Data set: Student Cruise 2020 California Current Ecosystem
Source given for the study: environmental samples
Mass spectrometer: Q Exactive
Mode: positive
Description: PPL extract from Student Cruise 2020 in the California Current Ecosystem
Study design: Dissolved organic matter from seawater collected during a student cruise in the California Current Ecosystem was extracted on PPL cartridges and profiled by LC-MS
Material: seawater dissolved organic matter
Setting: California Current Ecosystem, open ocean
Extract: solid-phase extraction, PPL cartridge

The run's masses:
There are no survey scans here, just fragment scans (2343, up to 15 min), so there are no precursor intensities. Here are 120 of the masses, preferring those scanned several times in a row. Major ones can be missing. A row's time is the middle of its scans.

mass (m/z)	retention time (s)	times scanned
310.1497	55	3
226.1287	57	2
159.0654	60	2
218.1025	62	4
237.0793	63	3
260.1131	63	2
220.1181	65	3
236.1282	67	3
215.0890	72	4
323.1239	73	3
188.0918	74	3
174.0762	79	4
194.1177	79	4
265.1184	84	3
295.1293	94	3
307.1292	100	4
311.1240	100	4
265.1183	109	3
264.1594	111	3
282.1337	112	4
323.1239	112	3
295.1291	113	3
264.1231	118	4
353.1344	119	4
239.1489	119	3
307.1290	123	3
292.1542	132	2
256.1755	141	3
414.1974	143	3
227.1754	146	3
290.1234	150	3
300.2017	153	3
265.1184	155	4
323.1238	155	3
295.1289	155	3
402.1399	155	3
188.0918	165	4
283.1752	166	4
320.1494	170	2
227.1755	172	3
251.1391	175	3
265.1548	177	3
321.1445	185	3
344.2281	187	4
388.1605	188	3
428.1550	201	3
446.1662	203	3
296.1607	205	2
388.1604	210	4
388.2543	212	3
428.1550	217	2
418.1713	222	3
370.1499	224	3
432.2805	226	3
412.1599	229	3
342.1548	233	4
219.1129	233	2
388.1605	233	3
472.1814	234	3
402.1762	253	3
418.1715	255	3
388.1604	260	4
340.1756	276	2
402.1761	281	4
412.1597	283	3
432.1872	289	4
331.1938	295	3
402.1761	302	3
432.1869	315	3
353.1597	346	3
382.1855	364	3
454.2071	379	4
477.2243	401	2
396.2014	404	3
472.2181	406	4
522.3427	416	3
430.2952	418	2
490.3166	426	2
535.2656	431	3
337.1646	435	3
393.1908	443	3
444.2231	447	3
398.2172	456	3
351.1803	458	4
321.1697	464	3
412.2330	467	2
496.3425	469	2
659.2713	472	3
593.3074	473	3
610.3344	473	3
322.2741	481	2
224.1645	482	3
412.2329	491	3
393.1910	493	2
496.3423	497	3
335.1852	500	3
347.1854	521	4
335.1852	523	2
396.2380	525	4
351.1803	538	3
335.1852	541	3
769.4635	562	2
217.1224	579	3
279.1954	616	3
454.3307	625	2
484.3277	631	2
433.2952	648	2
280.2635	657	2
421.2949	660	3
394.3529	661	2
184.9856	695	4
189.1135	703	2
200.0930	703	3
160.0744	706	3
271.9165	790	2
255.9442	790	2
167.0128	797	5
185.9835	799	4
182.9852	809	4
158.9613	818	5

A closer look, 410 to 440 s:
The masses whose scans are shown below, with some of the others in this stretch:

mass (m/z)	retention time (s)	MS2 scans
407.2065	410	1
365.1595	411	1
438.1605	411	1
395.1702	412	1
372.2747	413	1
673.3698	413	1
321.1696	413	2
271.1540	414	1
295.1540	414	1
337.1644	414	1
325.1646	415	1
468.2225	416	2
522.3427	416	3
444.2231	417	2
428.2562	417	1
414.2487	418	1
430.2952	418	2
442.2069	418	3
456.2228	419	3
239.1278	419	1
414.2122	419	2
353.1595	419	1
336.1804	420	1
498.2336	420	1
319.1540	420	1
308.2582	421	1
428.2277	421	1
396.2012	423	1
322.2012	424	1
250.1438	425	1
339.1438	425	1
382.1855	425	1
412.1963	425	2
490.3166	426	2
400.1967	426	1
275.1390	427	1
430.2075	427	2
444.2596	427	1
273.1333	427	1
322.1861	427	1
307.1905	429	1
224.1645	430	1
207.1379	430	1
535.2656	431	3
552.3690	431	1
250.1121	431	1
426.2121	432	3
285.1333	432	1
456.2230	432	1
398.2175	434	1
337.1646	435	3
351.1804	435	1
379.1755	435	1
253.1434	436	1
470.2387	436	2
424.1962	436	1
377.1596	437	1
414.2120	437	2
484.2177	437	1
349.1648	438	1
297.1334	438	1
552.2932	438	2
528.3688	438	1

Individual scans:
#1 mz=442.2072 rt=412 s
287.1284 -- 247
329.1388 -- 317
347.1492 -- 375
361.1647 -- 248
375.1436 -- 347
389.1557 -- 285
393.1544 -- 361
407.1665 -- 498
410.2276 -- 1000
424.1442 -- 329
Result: Ion C21H32NO9+, likely [M+NH4]+ of C21H28O9; structure open.

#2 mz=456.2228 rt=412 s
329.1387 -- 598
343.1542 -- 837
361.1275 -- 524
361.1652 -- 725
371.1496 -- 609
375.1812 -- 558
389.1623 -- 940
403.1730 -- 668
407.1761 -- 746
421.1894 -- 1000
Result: Ion C22H34NO9+, likely [M+NH4]+ of C22H30O9; structure open.

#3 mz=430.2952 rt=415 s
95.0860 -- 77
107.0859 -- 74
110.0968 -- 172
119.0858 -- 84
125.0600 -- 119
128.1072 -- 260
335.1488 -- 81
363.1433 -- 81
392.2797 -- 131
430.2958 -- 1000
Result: The ion is C26H40NO4+. Estimated probability 0.99.
Peak assignments: m/z 95.0860 C7H11+; m/z 107.0859 C8H11+; m/z 110.0968 C7H12N+; m/z 119.0858 C9H11+; m/z 125.0600 C7H9O2+; m/z 128.1072 C7H14NO+; m/z 430.2958 C26H40NO4+ (precursor)

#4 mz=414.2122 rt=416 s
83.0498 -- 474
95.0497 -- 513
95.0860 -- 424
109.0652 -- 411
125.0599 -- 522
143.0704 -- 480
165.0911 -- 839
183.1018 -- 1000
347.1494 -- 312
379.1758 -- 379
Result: The ion is C20H32NO8+. Estimated probability 1.00.
Peak assignments: m/z 83.0498 C5H7O+; m/z 95.0497 C6H7O+; m/z 95.0860 C7H11+; m/z 109.0652 C7H9O+; m/z 125.0599 C7H9O2+; m/z 143.0704 C7H11O3+; m/z 165.0911 C10H13O2+; m/z 183.1018 C10H15O3+; m/z 347.1494 C19H23O6+; m/z 379.1758 C20H27O7+

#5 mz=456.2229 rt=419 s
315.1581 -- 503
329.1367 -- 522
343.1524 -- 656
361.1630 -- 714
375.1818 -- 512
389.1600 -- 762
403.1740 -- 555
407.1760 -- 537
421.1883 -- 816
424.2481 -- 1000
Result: Ion C22H34NO9+, likely [M+NH4]+ of C22H30O9; structure open.

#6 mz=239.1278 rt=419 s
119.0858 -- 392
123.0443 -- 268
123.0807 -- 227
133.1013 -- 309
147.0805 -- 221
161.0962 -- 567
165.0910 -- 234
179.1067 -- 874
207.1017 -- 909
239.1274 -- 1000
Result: Ion C13H19O4+, likely [M+H]+ of C13H18O4; structure open. Estimated probability 0.87.
Peak assignments: m/z 119.0858 C9H11+; m/z 123.0443 C7H7O2+; m/z 123.0807 C8H11O+; m/z 147.0805 C10H11O+; m/z 161.0962 C11H13O+; m/z 165.0910 C10H13O2+; m/z 179.1067 C11H15O2+; m/z 207.1017 C12H15O3+; m/z 239.1274 C13H19O4+ (precursor)

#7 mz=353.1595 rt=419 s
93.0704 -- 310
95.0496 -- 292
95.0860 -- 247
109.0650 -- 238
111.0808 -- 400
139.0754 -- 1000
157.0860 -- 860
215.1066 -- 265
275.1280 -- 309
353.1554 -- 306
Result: Ion C18H25O7+, likely [M+H]+ of C18H24O7; structure open. Estimated probability 0.84.
Peak assignments: m/z 93.0704 C7H9+; m/z 95.0496 C6H7O+; m/z 95.0860 C7H11+; m/z 109.0650 C7H9O+; m/z 111.0808 C7H11O+; m/z 139.0754 C8H11O2+; m/z 157.0860 C8H13O3+; m/z 215.1066 C14H15O2+; m/z 275.1280 C16H19O4+

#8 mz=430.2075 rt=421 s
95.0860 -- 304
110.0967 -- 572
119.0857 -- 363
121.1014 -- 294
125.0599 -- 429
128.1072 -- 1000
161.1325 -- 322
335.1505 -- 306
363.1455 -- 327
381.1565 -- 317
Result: Best ion formula, uncertain: C20H32NO9+. Estimated probability 0.55.
Peak assignments: m/z 95.0860 C7H11+; m/z 119.0857 C9H11+; m/z 121.1014 C9H13+; m/z 125.0599 C7H9O2+; m/z 161.1325 C12H17+; m/z 335.1505 C18H23O6+; m/z 363.1455 C19H23O7+; m/z 381.1565 C19H25O8+

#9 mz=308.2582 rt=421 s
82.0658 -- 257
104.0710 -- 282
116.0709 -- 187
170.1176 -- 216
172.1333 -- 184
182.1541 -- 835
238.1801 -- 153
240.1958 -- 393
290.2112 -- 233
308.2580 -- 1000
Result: The ion is C19H34NO2+. This scan alone may not settle the call. Estimated probability 0.96.
Peak assignments: m/z 82.0658 C5H8N+; m/z 104.0710 C4H10NO2+; m/z 116.0709 C5H10NO2+; m/z 170.1176 C9H16NO2+; m/z 172.1333 C9H18NO2+; m/z 182.1541 C11H20NO+; m/z 308.2580 C19H34NO2+ (precursor)

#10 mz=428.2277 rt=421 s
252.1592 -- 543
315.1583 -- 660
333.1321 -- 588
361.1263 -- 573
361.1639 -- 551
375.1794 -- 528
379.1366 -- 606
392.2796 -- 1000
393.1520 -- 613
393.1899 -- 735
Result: Best ion formula, uncertain: C21H34NO8+. This ion alone may not settle the call.

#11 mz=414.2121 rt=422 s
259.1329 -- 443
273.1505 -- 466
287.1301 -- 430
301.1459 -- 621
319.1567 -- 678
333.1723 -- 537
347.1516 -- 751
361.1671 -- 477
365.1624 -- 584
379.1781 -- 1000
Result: Ion C20H32NO8+, likely [M+NH4]+ of C20H28O8; structure open.

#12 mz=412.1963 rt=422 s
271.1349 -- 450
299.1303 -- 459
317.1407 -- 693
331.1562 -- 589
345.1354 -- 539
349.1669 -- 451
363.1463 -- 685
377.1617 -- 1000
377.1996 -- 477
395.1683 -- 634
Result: Ion C20H30NO8+, likely [M+NH4]+ of C20H26O8; structure open. Estimated probability 0.98.
Peak assignments: m/z 271.1349 C17H19O3+; m/z 317.1407 C18H21O5+; m/z 331.1562 C19H23O5+; m/z 345.1354 C19H21O6+; m/z 349.1669 C19H25O6+; m/z 363.1463 C19H23O7+; m/z 377.1617 C20H25O7+

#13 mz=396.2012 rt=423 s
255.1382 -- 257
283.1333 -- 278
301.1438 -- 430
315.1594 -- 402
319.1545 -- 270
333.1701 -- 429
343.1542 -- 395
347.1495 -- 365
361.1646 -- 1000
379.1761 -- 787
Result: Ion C20H30NO7+, likely [M+NH4]+ of C20H26O7; structure open. Estimated probability 0.97.
Peak assignments: m/z 255.1382 C17H19O2+; m/z 283.1333 C18H19O3+; m/z 301.1438 C18H21O4+; m/z 315.1594 C19H23O4+; m/z 319.1545 C18H23O5+; m/z 333.1701 C19H25O5+; m/z 347.1495 C19H23O6+; m/z 379.1761 C20H27O7+

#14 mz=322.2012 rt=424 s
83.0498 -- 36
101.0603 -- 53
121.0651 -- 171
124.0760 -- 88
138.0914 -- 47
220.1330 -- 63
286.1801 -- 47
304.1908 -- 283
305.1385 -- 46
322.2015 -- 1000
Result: The ion is C18H28NO4+. Estimated probability 1.00.
Peak assignments: m/z 83.0498 C5H7O+; m/z 101.0603 C5H9O2+; m/z 121.0651 C8H9O+; m/z 124.0760 C7H10NO+; m/z 138.0914 C8H12NO+; m/z 322.2015 C18H28NO4+ (precursor)

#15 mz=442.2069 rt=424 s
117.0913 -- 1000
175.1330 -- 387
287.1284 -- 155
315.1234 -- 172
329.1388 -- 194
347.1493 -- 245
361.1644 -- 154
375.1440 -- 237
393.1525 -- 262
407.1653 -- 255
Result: Ion C21H32NO9+, likely [M+NH4]+ of C21H28O9; structure open. Estimated probability 0.89.
Peak assignments: m/z 117.0913 C6H13O2+; m/z 175.1330 C9H19O3+; m/z 315.1234 C18H19O5+; m/z 329.1388 C19H21O5+; m/z 347.1493 C19H23O6+

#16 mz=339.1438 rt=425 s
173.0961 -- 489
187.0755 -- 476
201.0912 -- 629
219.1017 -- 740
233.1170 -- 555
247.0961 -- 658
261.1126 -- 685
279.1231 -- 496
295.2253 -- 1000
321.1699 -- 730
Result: Ion C17H23O7+, likely [M+H]+ of C17H22O7; structure open. Estimated probability 0.86.
Peak assignments: m/z 173.0961 C12H13O+; m/z 187.0755 C12H11O2+; m/z 201.0912 C13H13O2+; m/z 219.1017 C13H15O3+; m/z 261.1126 C15H17O4+; m/z 279.1231 C15H19O5+

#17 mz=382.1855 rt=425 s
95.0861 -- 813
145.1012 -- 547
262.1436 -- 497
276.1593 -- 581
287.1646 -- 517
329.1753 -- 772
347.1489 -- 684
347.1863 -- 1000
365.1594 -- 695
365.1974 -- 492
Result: The ion is C19H28NO7+. Estimated probability 0.97.
Peak assignments: m/z 95.0861 C7H11+; m/z 287.1646 C18H23O3+

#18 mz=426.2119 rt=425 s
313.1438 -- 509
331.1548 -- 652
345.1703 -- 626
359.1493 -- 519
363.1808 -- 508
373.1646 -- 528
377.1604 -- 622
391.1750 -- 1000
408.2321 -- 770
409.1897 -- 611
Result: Ion C21H32NO8+, likely [M+NH4]+ of C21H28O8; structure open. Estimated probability 0.95.
Peak assignments: m/z 313.1438 C19H21O4+; m/z 331.1548 C19H23O5+; m/z 345.1703 C20H25O5+; m/z 363.1808 C20H27O6+; m/z 377.1604 C20H25O7+

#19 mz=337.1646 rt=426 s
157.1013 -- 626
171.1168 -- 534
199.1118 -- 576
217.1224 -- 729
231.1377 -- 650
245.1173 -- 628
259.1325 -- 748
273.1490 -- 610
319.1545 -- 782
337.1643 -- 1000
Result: Ion C18H25O6+, likely [M+H]+ of C18H24O6; structure open. Estimated probability 0.90.
Peak assignments: m/z 157.1013 C12H13+; m/z 171.1168 C13H15+; m/z 199.1118 C14H15O+; m/z 217.1224 C14H17O2+; m/z 245.1173 C15H17O3+; m/z 273.1490 C17H21O3+; m/z 319.1545 C18H23O5+; m/z 337.1643 C18H25O6+ (precursor)

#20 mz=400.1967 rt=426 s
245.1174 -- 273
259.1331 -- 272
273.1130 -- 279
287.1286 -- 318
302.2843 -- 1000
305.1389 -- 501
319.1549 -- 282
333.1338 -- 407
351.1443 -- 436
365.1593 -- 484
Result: Ion C19H30NO8+, likely [M+NH4]+ of C19H26O8; structure open. Estimated probability 0.95.
Peak assignments: m/z 259.1331 C16H19O3+; m/z 273.1130 C16H17O4+; m/z 287.1286 C17H19O4+; m/z 305.1389 C17H21O5+; m/z 319.1549 C18H23O5+; m/z 333.1338 C18H21O6+; m/z 351.1443 C18H23O7+

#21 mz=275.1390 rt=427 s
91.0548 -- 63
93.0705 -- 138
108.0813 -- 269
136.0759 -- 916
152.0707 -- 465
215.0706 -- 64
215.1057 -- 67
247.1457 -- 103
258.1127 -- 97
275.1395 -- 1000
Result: Ion C15H19N2O3+, likely [M+H]+ of C15H18N2O3; structure open. Estimated probability 0.86.
Peak assignments: m/z 91.0548 C7H7+; m/z 93.0705 C7H9+; m/z 108.0813 C7H10N+; m/z 136.0759 C8H10NO+; m/z 152.0707 C8H10NO2+; m/z 215.0706 C13H11O3+; m/z 247.1457 C14H19N2O2+; m/z 258.1127 C15H16NO3+; m/z 275.1395 C15H19N2O3+ (precursor)

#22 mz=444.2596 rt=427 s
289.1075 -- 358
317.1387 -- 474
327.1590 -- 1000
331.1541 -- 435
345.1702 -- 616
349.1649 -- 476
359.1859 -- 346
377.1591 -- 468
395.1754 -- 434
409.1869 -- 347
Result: Ion C22H38NO8+, likely [M+NH4]+ of C22H34O8; structure open.

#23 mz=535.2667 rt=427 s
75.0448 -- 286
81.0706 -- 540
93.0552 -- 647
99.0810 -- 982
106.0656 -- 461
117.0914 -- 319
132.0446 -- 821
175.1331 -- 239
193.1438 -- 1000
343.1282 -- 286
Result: Ion C27H39N2O9+, likely [M+H]+ of C27H38N2O9; structure open. Estimated probability 0.75.
Peak assignments: m/z 75.0448 C3H7O2+; m/z 81.0706 C6H9+; m/z 93.0552 C3H9O3+; m/z 99.0810 C6H11O+; m/z 106.0656 C7H8N+; m/z 117.0914 C6H13O2+; m/z 132.0446 C8H6NO+; m/z 175.1331 C9H19O3+; m/z 193.1438 C9H21O4+; m/z 343.1282 C15H21NO8+•

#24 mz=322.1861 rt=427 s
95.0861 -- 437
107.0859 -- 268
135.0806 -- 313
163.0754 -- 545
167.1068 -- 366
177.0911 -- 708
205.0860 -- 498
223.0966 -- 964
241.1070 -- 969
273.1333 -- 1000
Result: Ion C14H28NO7+, likely [M+NH4]+ of C14H24O7; structure open. Estimated probability 0.99.
Peak assignments: m/z 95.0861 C7H11+; m/z 107.0859 C8H11+; m/z 135.0806 C9H11O+; m/z 163.0754 C10H11O2+; m/z 167.1068 C10H15O2+; m/z 177.0911 C11H13O2+; m/z 205.0860 C12H13O3+; m/z 223.0966 C12H15O4+

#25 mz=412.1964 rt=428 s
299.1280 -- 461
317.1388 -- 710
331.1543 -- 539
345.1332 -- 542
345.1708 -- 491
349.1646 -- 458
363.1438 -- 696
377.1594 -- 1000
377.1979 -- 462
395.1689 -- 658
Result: Ion C20H30NO8+, likely [M+NH4]+ of C20H26O8; structure open.

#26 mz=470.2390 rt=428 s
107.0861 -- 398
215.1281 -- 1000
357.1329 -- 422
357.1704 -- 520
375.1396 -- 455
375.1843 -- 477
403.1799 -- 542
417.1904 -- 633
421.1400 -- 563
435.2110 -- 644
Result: Best ion formula, uncertain: C23H36NO9+.

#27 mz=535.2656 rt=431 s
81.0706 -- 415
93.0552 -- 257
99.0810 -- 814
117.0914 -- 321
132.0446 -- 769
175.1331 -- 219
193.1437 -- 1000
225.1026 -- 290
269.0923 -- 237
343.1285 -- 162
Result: Ion C27H39N2O9+, likely [M+H]+ of C27H38N2O9; structure open. Estimated probability 0.76.
Peak assignments: m/z 81.0706 C6H9+; m/z 93.0552 C3H9O3+; m/z 99.0810 C6H11O+; m/z 117.0914 C6H13O2+; m/z 132.0446 C8H6NO+; m/z 175.1331 C9H19O3+; m/z 193.1437 C9H21O4+; m/z 225.1026 C14H13N2O+; m/z 269.0923 C15H13N2O3+; m/z 343.1285 C15H21NO8+•

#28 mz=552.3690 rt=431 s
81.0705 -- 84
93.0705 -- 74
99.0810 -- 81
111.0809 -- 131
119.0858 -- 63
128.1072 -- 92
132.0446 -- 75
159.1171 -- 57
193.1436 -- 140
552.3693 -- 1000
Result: Small ions: 159.1171 C12H15+, 132.0446 C8H6NO+, 128.1072 C7H14NO+, 119.0858 C9H11+, 111.0809 C7H11O+, 99.0810 C6H11O+, 93.0705 C7H9+, 81.0705 C6H9+.

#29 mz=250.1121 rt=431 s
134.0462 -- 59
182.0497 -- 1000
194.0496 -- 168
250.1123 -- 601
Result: [M+H]+ of C11H15N5S; best candidate, uncertain: N-(3-methylbut-2-enyl)-2-methylsulfanyl-7H-purin-6-amine, CSc1nc(NCC=C(C)C)c2[nH]cnc2n1. Estimated probability 0.60.
Peak assignments: m/z 134.0462 C5H4N5+; m/z 182.0497 C6H8N5S+; m/z 194.0496 C7H8N5S+; m/z 250.1123 C11H16N5S+ (precursor)
Candidates for C11H15N5S [M+H]+, with the chance of each: N-(3-methylbut-2-enyl)-2-methylsulfanyl-7H-purin-6-amine, CSc1nc(NCC=C(C)C)c2[nH]cnc2n1, p=0.60; something else, p=0.40

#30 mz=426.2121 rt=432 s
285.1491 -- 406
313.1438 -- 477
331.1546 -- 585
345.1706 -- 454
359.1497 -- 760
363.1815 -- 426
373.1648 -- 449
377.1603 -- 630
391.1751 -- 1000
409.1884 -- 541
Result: Ion C21H32NO8+, likely [M+NH4]+ of C21H28O8; structure open. Estimated probability 0.96.
Peak assignments: m/z 285.1491 C18H21O3+; m/z 313.1438 C19H21O4+; m/z 331.1546 C19H23O5+; m/z 345.1706 C20H25O5+; m/z 359.1497 C20H23O6+; m/z 363.1815 C20H27O6+; m/z 377.1603 C20H25O7+; m/z 409.1884 C21H29O8+

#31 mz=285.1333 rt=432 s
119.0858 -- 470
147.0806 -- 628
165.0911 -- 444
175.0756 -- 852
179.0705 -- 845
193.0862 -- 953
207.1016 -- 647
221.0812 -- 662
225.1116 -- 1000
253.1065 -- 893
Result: Ion C14H21O6+, likely [M+H]+ of C14H20O6; structure open. Estimated probability 0.95.
Peak assignments: m/z 119.0858 C9H11+; m/z 147.0806 C10H11O+; m/z 165.0911 C10H13O2+; m/z 175.0756 C11H11O2+; m/z 179.0705 C10H11O3+; m/z 193.0862 C11H13O3+; m/z 207.1016 C12H15O3+; m/z 221.0812 C12H13O4+

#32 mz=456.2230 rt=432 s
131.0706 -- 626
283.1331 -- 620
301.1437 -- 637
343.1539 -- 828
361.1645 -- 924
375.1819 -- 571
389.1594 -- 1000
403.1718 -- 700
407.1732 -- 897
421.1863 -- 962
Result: Ion C22H34NO9+, likely [M+NH4]+ of C22H30O9; structure open.

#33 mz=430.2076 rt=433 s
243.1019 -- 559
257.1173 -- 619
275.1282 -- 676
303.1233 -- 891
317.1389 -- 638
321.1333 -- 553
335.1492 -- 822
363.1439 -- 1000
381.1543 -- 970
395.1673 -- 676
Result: Ion C20H32NO9+, likely [M+NH4]+ of C20H28O9; structure open. Estimated probability 0.94.
Peak assignments: m/z 303.1233 C17H19O5+; m/z 317.1389 C18H21O5+

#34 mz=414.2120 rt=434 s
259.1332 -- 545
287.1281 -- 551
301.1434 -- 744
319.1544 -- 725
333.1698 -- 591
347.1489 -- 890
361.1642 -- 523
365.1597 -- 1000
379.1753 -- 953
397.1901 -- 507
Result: Ion C20H32NO8+, likely [M+NH4]+ of C20H28O8; structure open.

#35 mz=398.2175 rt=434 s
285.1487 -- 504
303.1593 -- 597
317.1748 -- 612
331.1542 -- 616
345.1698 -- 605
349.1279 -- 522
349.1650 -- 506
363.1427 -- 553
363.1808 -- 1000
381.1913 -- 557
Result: Ion C20H32NO7+, likely [M+NH4]+ of C20H28O7; structure open.

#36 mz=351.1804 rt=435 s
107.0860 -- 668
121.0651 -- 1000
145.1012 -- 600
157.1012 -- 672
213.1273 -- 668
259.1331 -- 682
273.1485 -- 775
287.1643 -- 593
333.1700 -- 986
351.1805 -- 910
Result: Ion C19H27O6+, likely [M+H]+ of C19H26O6; structure open. Estimated probability 0.88.
Peak assignments: m/z 107.0860 C8H11+; m/z 121.0651 C8H9O+; m/z 157.1012 C12H13+; m/z 213.1273 C15H17O+; m/z 259.1331 C16H19O3+; m/z 351.1805 C19H27O6+ (precursor)

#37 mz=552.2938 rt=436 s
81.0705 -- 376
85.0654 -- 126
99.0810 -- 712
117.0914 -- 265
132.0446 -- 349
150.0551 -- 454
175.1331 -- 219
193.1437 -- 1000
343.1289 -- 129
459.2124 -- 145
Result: Best ion formula, uncertain: C27H42N3O9+. Estimated probability 0.69.
Peak assignments: m/z 81.0705 C6H9+; m/z 85.0654 C5H9O+; m/z 99.0810 C6H11O+; m/z 117.0914 C6H13O2+; m/z 132.0446 C8H6NO+; m/z 150.0551 C8H8NO2+; m/z 175.1331 C9H19O3+; m/z 193.1437 C9H21O4+

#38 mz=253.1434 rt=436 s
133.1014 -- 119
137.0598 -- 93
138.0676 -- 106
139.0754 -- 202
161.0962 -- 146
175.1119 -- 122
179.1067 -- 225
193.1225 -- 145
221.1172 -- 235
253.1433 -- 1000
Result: Ion C14H21O4+, likely [M+H]+ of C14H20O4; structure open. Estimated probability 0.85.
Peak assignments: m/z 137.0598 C8H9O2+; m/z 138.0676 C8H10O2+•; m/z 139.0754 C8H11O2+; m/z 161.0962 C11H13O+; m/z 175.1119 C12H15O+; m/z 179.1067 C11H15O2+; m/z 193.1225 C12H17O2+; m/z 221.1172 C13H17O3+; m/z 253.1433 C14H21O4+ (precursor)

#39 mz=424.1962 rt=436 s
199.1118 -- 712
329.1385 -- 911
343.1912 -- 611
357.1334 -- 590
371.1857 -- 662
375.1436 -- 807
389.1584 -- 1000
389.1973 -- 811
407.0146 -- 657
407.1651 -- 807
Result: Ion C21H30NO8+, likely [M+NH4]+ of C21H26O8; structure open.

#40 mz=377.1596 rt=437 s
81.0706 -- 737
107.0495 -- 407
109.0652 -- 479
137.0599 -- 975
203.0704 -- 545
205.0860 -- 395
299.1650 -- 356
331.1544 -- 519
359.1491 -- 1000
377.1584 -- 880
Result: Neutral losses: CH2O2 to 331.1544. Small ions: 109.0652 C7H9O+, 107.0495 C7H7O+, 81.0706 C6H9+.

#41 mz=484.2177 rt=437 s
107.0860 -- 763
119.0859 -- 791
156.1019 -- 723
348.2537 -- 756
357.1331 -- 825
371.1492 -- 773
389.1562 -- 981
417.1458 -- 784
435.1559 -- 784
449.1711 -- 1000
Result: The ion is C23H34NO10+. Estimated probability 0.99.
Peak assignments: m/z 107.0860 C8H11+; m/z 119.0859 C9H11+; m/z 156.1019 C8H14NO2+

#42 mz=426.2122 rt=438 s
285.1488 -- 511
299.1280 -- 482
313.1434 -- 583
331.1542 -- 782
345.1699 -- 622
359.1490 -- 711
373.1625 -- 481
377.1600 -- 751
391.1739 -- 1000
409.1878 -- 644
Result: The ion is C21H32NO8+. Estimated probability 1.00.
Peak assignments: m/z 285.1488 C18H21O3+; m/z 377.1600 C20H25O7+; m/z 409.1878 C21H29O8+

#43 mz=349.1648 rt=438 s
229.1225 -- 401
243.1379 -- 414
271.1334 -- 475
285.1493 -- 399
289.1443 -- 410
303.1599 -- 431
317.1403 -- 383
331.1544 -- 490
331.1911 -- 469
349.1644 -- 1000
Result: Ion C19H25O6+, likely [M+H]+ of C19H24O6; structure open. Estimated probability 0.71.
Peak assignments: m/z 229.1225 C15H17O2+; m/z 271.1334 C17H19O3+; m/z 285.1493 C18H21O3+; m/z 289.1443 C17H21O4+; m/z 303.1599 C18H23O4+; m/z 317.1403 C18H21O5+; m/z 331.1544 C19H23O5+; m/z 349.1644 C19H25O6+ (precursor)

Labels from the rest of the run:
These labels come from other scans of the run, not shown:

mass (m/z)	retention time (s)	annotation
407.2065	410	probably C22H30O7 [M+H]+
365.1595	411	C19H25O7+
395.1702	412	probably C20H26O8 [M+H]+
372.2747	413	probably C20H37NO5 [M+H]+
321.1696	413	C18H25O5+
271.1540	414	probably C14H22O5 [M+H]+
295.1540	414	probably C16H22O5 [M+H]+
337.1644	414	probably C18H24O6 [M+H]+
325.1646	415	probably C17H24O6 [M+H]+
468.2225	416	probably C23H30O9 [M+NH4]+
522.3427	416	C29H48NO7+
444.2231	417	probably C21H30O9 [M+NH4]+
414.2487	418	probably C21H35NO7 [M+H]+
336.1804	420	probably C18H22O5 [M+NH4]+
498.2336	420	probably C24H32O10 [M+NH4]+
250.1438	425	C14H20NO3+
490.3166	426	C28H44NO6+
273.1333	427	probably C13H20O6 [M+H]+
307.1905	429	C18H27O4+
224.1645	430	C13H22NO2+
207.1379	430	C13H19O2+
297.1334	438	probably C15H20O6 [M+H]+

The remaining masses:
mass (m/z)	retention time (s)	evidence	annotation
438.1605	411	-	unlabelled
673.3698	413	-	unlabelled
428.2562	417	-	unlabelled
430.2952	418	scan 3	C26H40NO4+
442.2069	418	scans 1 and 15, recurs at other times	probably C21H28O9 [M+NH4]+ (perhaps background, or a peak's tail)
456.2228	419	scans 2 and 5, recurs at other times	probably C22H30O9 [M+NH4]+ (perhaps background, or a peak's tail)
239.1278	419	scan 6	probably C13H18O4 [M+H]+
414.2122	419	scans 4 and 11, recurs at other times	probably C20H28O8 [M+NH4]+ (perhaps background, or a peak's tail)
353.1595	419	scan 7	probably C18H24O7 [M+H]+
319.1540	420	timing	probably [M+H]+ of the molecule that gives 336.1804 (C18H22O5)
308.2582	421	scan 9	probably C19H34NO2+
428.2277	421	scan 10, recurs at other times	tentatively C21H34NO8+ (perhaps background, or a peak's tail)
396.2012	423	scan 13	probably C20H26O7 [M+NH4]+
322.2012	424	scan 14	C18H28NO4+
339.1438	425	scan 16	probably C17H22O7 [M+H]+
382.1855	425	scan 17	C19H28NO7+
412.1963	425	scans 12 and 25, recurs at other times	probably C20H26O8 [M+NH4]+ (perhaps background, or a peak's tail)
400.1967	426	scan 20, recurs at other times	probably C19H26O8 [M+NH4]+ (perhaps background, or a peak's tail)
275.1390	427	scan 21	probably C15H18N2O3 [M+H]+
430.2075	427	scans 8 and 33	probably C20H28O9 [M+NH4]+
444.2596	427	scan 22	probably C22H34O8 [M+NH4]+
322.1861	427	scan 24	probably C14H24O7 [M+NH4]+
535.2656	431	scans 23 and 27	probably C27H38N2O9 [M+H]+
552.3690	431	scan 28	unlabelled
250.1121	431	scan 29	tentatively N-(3-methylbut-2-enyl)-2-methylsulfanyl-7H-purin-6-amine, C11H15N5S [M+H]+
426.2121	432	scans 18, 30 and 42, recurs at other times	probably C21H28O8 [M+NH4]+ (perhaps background, or a peak's tail)
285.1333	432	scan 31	probably C14H20O6 [M+H]+
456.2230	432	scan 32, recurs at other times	probably C22H30O9 [M+NH4]+ (perhaps background, or a peak's tail)
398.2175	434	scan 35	probably C20H28O7 [M+NH4]+
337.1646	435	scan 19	probably C18H24O6 [M+H]+
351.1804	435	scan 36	probably C19H26O6 [M+H]+
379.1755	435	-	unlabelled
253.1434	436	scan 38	probably C14H20O4 [M+H]+
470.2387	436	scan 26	tentatively C23H36NO9+
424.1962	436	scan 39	probably C21H26O8 [M+NH4]+
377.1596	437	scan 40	unlabelled
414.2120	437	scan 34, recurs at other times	probably C20H28O8 [M+NH4]+ (perhaps background, or a peak's tail)
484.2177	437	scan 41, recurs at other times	C23H34NO10+ (perhaps background, or a peak's tail)
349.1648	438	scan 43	probably C19H24O6 [M+H]+
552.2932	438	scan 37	tentatively C27H42N3O9+
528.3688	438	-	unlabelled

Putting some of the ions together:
- At 420 s, 2 masses probably come from one molecule, C18H22O5: 336.1804 [M+NH4]+ and 319.1540 [M+H]+.